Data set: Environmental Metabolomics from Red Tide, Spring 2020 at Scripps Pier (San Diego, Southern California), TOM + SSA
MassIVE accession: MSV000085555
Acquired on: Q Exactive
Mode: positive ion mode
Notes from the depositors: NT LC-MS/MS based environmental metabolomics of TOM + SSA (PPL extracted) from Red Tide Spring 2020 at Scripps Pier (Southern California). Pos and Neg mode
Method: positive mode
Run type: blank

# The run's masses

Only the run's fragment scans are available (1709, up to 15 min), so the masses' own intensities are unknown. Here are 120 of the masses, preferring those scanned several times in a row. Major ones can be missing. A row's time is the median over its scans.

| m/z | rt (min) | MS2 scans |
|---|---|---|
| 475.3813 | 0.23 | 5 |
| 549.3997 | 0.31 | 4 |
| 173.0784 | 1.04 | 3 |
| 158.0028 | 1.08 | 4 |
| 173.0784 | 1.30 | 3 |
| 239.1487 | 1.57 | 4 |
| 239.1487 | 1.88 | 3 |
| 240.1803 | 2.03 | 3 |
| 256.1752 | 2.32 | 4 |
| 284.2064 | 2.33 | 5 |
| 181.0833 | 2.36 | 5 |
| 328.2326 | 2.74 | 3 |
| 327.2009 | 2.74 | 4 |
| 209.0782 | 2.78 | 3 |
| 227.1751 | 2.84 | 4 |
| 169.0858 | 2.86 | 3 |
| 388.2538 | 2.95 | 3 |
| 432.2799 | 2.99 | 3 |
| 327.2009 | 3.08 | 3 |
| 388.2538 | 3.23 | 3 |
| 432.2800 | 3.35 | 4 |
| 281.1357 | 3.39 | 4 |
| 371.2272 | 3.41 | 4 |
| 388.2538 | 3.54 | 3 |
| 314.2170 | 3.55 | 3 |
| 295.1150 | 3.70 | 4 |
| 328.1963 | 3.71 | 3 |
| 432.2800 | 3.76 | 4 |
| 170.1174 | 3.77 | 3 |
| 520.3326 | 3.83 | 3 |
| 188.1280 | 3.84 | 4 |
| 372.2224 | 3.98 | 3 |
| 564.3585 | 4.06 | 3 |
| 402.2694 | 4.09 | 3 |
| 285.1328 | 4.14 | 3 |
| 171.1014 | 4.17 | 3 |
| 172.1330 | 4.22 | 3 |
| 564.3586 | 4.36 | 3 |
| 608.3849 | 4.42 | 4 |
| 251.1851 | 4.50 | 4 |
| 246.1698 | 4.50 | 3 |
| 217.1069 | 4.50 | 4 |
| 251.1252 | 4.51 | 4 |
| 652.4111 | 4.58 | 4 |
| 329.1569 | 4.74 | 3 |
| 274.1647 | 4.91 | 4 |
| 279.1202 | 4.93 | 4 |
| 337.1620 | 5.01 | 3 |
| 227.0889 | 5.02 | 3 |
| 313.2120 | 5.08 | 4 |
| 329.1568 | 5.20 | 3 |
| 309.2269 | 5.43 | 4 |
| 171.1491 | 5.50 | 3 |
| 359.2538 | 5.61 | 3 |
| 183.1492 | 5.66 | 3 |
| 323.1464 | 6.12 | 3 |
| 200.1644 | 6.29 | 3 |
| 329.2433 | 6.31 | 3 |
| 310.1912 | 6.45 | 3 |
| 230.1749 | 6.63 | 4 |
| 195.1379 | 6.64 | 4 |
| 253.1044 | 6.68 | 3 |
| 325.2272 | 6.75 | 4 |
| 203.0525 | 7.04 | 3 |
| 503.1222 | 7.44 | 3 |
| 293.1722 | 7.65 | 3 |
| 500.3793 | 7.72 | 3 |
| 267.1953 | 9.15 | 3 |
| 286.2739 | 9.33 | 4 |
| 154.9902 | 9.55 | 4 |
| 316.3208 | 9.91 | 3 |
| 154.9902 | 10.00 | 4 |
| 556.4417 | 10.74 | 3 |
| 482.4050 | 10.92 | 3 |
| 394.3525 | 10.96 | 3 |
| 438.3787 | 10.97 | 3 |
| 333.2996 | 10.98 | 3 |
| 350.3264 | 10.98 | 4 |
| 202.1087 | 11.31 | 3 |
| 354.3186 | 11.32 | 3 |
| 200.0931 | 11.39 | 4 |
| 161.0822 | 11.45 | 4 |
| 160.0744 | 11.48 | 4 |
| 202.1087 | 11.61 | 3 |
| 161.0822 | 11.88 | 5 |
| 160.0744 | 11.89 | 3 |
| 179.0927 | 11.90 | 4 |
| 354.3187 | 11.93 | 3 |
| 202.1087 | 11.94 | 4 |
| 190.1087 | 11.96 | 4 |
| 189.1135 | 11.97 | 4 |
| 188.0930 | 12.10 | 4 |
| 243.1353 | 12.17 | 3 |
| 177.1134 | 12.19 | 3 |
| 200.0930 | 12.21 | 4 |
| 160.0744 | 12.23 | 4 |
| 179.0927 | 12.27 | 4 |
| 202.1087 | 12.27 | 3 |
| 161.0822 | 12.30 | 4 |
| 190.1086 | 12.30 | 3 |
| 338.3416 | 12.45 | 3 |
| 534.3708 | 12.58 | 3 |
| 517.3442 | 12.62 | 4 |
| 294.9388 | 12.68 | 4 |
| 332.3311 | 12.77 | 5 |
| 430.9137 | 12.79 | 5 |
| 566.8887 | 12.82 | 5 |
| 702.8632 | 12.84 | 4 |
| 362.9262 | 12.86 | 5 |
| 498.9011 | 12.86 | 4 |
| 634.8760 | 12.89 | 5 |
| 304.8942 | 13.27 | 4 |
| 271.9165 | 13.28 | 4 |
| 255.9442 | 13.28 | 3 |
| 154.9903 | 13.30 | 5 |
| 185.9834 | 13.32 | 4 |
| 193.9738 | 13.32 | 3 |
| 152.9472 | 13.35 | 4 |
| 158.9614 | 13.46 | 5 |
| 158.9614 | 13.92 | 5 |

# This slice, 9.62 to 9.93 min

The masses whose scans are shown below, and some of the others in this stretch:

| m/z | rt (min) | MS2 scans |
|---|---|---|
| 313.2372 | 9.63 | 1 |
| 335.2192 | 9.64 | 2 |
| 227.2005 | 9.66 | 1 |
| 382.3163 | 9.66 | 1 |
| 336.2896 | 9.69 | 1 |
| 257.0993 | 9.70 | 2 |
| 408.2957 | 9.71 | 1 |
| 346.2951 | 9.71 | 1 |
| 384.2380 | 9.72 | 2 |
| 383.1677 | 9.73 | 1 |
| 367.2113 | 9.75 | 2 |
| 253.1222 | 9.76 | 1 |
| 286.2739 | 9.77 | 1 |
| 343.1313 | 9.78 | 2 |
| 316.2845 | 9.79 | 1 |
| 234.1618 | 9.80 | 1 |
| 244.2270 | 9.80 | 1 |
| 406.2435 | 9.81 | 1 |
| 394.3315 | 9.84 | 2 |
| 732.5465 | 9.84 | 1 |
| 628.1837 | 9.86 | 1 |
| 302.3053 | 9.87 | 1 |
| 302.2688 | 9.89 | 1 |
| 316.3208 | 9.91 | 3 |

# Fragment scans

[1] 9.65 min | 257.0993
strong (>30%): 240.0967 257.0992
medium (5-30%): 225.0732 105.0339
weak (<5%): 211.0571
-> Likely formula C16H16OS ([M+H]+, ion C16H17OS+). Estimated probability 0.90.
Fragment ions: 257.0992 precursor; 240.0967 C16H16S+•; 225.0732 C15H13S+ loss of CH4O; 105.0339 C7H5O+ loss of C9H12S
Chance of each structure for C16H16OS [M+H]+: 0.04 3-ethyl-8-methyl-6H-benzo[c]thiochromene 5-oxide, CCc1ccc2c(c1)S(=O)Cc1cc(C)ccc1-2; 0.03 2,9,9-trimethylthioxanthene 10-oxide, Cc1ccc2c(c1)C(C)(C)c1ccccc1S2=O; 0.03 CCc1ccc2c(c1)S(=O)c1cc(CC)ccc1-2 (in silico); 0.90 none of these

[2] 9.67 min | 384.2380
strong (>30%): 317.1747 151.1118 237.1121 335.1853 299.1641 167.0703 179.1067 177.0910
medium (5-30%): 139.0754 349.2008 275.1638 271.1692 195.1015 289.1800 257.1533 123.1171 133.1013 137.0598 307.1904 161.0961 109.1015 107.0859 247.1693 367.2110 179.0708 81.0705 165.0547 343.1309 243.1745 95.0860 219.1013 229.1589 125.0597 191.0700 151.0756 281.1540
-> Likely formula C20H30O6 ([M+NH4]+, ion C20H34NO6+). Estimated probability 1.00.
Fragment ions: 289.1800 C18H25O3+; 281.1540 C19H21O2+; 271.1692 C18H23O2+; 247.1693 C16H23O2+ loss of C4H11NO4; 243.1745 C17H23O+; 237.1121 C13H17O4+ loss of C7H17NO2; 195.1015 C11H15O3+ loss of C9H19NO3; 191.0700 C11H11O3+; 179.1067 C11H15O2+; 179.0708 C10H11O3+; 177.0910 C11H13O2+; 167.0703 C9H11O3+; 165.0547 C9H9O3+; 161.0961 C11H13O+; 151.1118 C10H15O+; 151.0756 C9H11O2+; 139.0754 C8H11O2+; 137.0598 C8H9O2+; 133.1013 C10H13+; 125.0597 C7H9O2+; 123.1171 C9H15+; 109.1015 C8H13+; 107.0859 C8H11+; 95.0860 C7H11+; 81.0705 C6H9+

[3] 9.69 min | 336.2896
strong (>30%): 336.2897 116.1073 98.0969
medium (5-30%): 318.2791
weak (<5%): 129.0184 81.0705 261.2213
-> Likely formula C21H37NO2 ([M+H]+, ion C21H38NO2+). Estimated probability 0.97.
Fragment ions: 336.2897 precursor; 116.1073 C6H14NO+; 98.0969 C6H12N+

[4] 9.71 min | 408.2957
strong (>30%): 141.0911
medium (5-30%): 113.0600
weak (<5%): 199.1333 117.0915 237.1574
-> Likely formula C20H38O7 ([M+NH4]+, ion C20H42NO7+). Estimated probability 0.90. Likely class: Carboxylic acids and derivatives.
Fragment ions: 199.1333 C11H19O3+; 141.0911 C8H13O2+; 113.0600 C6H9O2+

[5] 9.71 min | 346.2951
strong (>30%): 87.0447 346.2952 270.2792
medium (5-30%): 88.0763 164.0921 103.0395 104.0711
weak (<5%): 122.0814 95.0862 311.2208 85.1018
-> Composition C19H40NO4+; not identified further. Estimated probability 0.98.
Fragment ions: 346.2952 precursor; 270.2792 C17H36NO+ loss of C2H4O3; 164.0921 C6H14NO4+ loss of C13H26; 104.0711 C4H10NO2+; 103.0395 C4H7O3+; 88.0763 C4H10NO+; 87.0447 C4H7O2+

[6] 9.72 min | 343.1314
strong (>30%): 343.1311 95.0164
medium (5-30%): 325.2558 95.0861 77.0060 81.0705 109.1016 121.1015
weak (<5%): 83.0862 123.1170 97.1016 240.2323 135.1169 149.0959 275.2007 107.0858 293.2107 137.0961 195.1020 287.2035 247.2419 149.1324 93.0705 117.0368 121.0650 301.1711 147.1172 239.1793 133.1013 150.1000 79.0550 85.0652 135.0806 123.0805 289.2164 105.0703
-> Fragments with one fitting formula: 147.1172 C11H15+, 137.0961 C9H13O+, 135.1169 C10H15+, 133.1013 C10H13+, 123.1170 C9H15+, 121.1015 C9H13+, 121.0650 C8H9O+, 109.1016 C8H13+, 107.0858 C8H11+, 97.1016 C7H13+, 95.0861 C7H11+, 93.0705 C7H9+, 83.0862 C6H11+, 81.0705 C6H9+. Formula: undetermined. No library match.

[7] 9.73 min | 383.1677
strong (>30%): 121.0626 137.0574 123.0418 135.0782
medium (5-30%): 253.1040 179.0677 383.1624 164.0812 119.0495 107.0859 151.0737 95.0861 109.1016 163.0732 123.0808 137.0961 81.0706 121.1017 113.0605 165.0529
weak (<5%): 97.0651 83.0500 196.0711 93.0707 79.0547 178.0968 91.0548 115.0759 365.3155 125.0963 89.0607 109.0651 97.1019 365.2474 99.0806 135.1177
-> Likely formula C17H28O8 ([M+Na]+, ion C17H28NaO8+). Estimated probability 0.86.
Fragment ions: 179.0677 C8H12NaO3+; 165.0529 C7H10NaO3+; 163.0732 C8H12NaO2+; 151.0737 C7H12NaO2+; 137.0961 C9H13O+; 137.0574 C6H10NaO2+; 135.0782 C7H12NaO+; 123.0808 C8H11O+; 123.0418 C5H8NaO2+; 121.1017 C9H13+; 121.0626 C6H10NaO+; 119.0495 C8H7O+; 113.0605 C6H9O2+; 109.1016 C8H13+; 107.0859 C8H11+; 97.0651 C6H9O+; 95.0861 C7H11+; 93.0707 C7H9+; 91.0548 C7H7+; 83.0500 C5H7O+; 81.0706 C6H9+; 79.0547 C6H7+

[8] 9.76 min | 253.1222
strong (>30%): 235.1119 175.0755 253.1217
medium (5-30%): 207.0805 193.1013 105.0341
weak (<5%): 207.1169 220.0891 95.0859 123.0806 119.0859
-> Likely formula C17H16O2 ([M+H]+, ion C17H17O2+). Estimated probability 0.97.
Fragment ions: 253.1217 precursor; 235.1119 C17H15O+ loss of H2O; 207.1169 C16H15+ loss of CH2O2; 207.0805 C15H11O+ loss of C2H6O; 193.1013 C15H13+ loss of C2H4O2; 175.0755 C11H11O2+ loss of C6H6; 105.0341 C7H5O+ loss of C10H12O

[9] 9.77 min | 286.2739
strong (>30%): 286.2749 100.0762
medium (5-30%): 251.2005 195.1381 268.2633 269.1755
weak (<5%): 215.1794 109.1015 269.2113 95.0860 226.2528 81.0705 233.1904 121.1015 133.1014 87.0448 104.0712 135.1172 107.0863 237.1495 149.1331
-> Likely formula C17H35NO2 ([M+H]+, ion C17H36NO2+). Estimated probability 0.79.
Fragment ions: 286.2749 precursor; 226.2528 C15H32N+ loss of C2H4O2; 109.1015 C8H13+; 100.0762 C5H10NO+ loss of C12H26O; 95.0860 C7H11+; 81.0705 C6H9+

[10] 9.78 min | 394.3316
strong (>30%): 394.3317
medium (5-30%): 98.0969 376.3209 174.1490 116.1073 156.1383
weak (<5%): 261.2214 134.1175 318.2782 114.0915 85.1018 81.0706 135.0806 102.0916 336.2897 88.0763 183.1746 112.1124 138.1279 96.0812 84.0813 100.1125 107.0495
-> Likely formula C24H43NO3 ([M+H]+, ion C24H44NO3+). Estimated probability 0.90.
Fragment ions: 394.3317 precursor; 261.2214 C18H29O+ loss of C6H15NO2; 183.1746 C12H23O+; 174.1490 C9H20NO2+; 156.1383 C9H18NO+; 135.0806 C9H11O+; 134.1175 C6H16NO2+; 116.1073 C6H14NO+; 114.0915 C6H12NO+; 112.1124 C7H14N+; 102.0916 C5H12NO+; 98.0969 C6H12N+; 88.0763 C4H10NO+; 85.1018 C6H13+; 81.0706 C6H9+

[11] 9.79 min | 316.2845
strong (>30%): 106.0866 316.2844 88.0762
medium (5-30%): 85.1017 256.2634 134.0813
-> Composition C18H38NO3+; not identified further. Estimated probability 1.00.
Fragment ions: 316.2844 precursor; 256.2634 C16H34NO+ loss of C2H4O2; 134.0813 C5H12NO3+ loss of C13H26; 106.0866 C4H12NO2+; 88.0762 C4H10NO+; 85.1017 C6H13+

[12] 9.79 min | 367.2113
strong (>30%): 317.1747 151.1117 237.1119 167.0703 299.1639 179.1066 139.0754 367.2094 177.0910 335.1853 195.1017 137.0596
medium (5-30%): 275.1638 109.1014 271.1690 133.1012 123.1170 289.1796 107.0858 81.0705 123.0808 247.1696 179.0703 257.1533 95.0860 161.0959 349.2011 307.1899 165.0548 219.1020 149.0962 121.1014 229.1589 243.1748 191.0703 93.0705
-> Elutes with scan 2, and the two masses fit one molecule, C20H30O6, as [M+NH4]+ there and [M+H]+ here. So this ion is probably C20H31O6+.
Fragment ions: 367.2094 precursor; 349.2011 C20H29O5+ loss of H2O; 247.1696 C16H23O2+ loss of C4H8O4; 243.1748 C17H23O+ loss of C3H8O5; 229.1589 C16H21O+ loss of C4H10O5; 219.1020 C13H15O3+ loss of C7H16O3; 195.1017 C11H15O3+ loss of C9H16O3; 191.0703 C11H11O3+ loss of C9H20O3; 179.1066 C11H15O2+ loss of C9H16O4; 179.0703 C10H11O3+ loss of C10H20O3; 177.0910 C11H13O2+ loss of C9H18O4; 167.0703 C9H11O3+; 165.0548 C9H9O3+; 161.0959 C11H13O+; 151.1117 C10H15O+; 149.0962 C10H13O+; 139.0754 C8H11O2+; 137.0596 C8H9O2+; 133.1012 C10H13+; 123.1170 C9H15+; 123.0808 C8H11O+; 121.1014 C9H13+; 109.1014 C8H13+; 107.0858 C8H11+; 95.0860 C7H11+; 93.0705 C7H9+; 81.0705 C6H9+
Chance of each structure for C20H30O6 [M+H]+: 0.18 COC(=O)C(C)CCCC1(C)CCC2(O1)C(=O)C(C)=C(C)C2(O)C(C)=O; 0.82 none of these

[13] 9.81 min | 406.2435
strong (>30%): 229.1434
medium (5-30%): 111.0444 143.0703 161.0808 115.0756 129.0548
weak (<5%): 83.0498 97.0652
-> Likely formula C19H32O8 ([M+NH4]+, ion C19H36NO8+). Estimated probability 0.99.
Fragment ions: 229.1434 C12H21O4+ loss of C7H15NO4; 161.0808 C7H13O4+; 143.0703 C7H11O3+; 129.0548 C6H9O3+; 115.0756 C6H11O2+; 111.0444 C6H7O2+
Chance of each structure for C19H32O8 [M+NH4]+: 0.12 COC(=O)CCCCC(=O)OCC(C)(C)COC(=O)CCCCC(=O)OC (in silico); 0.88 none of these

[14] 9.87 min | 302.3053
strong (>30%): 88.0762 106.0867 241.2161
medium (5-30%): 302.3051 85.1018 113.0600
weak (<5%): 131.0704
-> Composition C18H40NO2+; not identified further. Estimated probability 1.00. Likely class: Fatty Acyls.
Fragment ions: 302.3051 precursor; 106.0867 C4H12NO2+ loss of C14H28; 88.0762 C4H10NO+; 85.1018 C6H13+

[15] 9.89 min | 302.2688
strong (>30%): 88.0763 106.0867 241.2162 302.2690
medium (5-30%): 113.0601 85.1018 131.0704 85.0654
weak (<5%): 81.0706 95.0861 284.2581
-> Likely formula C17H35NO3 ([M+H]+, ion C17H36NO3+). Estimated probability 0.99. Likely class: Fatty Acyls.
Fragment ions: 302.2690 precursor; 241.2162 C15H29O2+ loss of C2H7NO; 131.0704 C6H11O3+ loss of C11H25N; 113.0601 C6H9O2+; 106.0867 C4H12NO2+ loss of C13H24O; 95.0861 C7H11+; 88.0763 C4H10NO+; 85.1018 C6H13+; 85.0654 C5H9O+; 81.0706 C6H9+
Chance of each structure for C17H35NO3 [M+H]+: 0.48 N,N-bis(2-hydroxyethyl)tridecanamide, CCCCCCCCCCCCC(=O)N(CCO)CCO; 0.06 2-(2-hydroxyethylamino)ethyl tridecanoate, CCCCCCCCCCCCC(=O)OCCNCCO; 0.46 none of these

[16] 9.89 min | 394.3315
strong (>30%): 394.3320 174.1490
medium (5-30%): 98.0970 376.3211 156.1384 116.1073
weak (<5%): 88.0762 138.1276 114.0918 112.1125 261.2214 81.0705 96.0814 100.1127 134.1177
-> Likely formula C24H43NO3 ([M+H]+, ion C24H44NO3+). Estimated probability 0.90.
Fragment ions: 394.3320 precursor; 376.3211 C24H42NO2+ loss of H2O; 261.2214 C18H29O+ loss of C6H15NO2; 174.1490 C9H20NO2+; 156.1384 C9H18NO+; 138.1276 C9H16N+; 116.1073 C6H14NO+; 114.0918 C6H12NO+; 112.1125 C7H14N+; 100.1127 C6H14N+; 98.0970 C6H12N+; 96.0814 C6H10N+; 88.0762 C4H10NO+; 81.0705 C6H9+

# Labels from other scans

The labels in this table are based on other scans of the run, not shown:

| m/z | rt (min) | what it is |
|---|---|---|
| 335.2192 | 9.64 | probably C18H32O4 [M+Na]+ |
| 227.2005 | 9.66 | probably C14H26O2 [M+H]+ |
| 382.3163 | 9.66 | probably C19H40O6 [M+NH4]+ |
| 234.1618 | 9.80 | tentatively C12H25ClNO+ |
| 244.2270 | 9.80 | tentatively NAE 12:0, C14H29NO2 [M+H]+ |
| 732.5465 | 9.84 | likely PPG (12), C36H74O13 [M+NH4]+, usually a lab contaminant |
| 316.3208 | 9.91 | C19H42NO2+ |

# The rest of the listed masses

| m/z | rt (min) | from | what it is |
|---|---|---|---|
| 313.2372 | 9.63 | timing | probably [M+H]+ of the molecule that gives 335.2192 (C18H32O4) |
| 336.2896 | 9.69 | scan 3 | probably C21H37NO2 [M+H]+ |
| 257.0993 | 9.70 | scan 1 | probably C16H16OS [M+H]+ |
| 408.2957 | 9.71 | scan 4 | probably C20H38O7 [M+NH4]+ |
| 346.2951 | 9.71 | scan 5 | C19H40NO4+ |
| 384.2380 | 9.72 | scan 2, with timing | probably [M+NH4]+ of the molecule that gives 367.2113 (C20H30O6) |
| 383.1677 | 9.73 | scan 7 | probably C17H28O8 [M+Na]+ |
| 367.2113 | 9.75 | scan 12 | probably C20H30O6 [M+H]+ |
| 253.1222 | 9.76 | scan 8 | probably C17H16O2 [M+H]+ |
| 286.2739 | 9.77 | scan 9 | probably C17H35NO2 [M+H]+ |
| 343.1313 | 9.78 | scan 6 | unassigned |
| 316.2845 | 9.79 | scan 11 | C18H38NO3+ |
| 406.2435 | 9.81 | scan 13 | probably C19H32O8 [M+NH4]+ |
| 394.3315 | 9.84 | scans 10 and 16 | probably C24H43NO3 [M+H]+ |
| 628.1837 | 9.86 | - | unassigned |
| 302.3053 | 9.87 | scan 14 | C18H40NO2+ |
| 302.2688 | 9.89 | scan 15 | probably C17H35NO3 [M+H]+ |

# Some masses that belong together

- At 9.64 min, 2 masses probably come from one molecule, C18H32O4: 335.2192 [M+Na]+ and 313.2372 [M+H]+.
- At 9.75 min, 2 masses probably come from one molecule, C20H30O6: 367.2113 [M+H]+ and 384.2380 [M+NH4]+.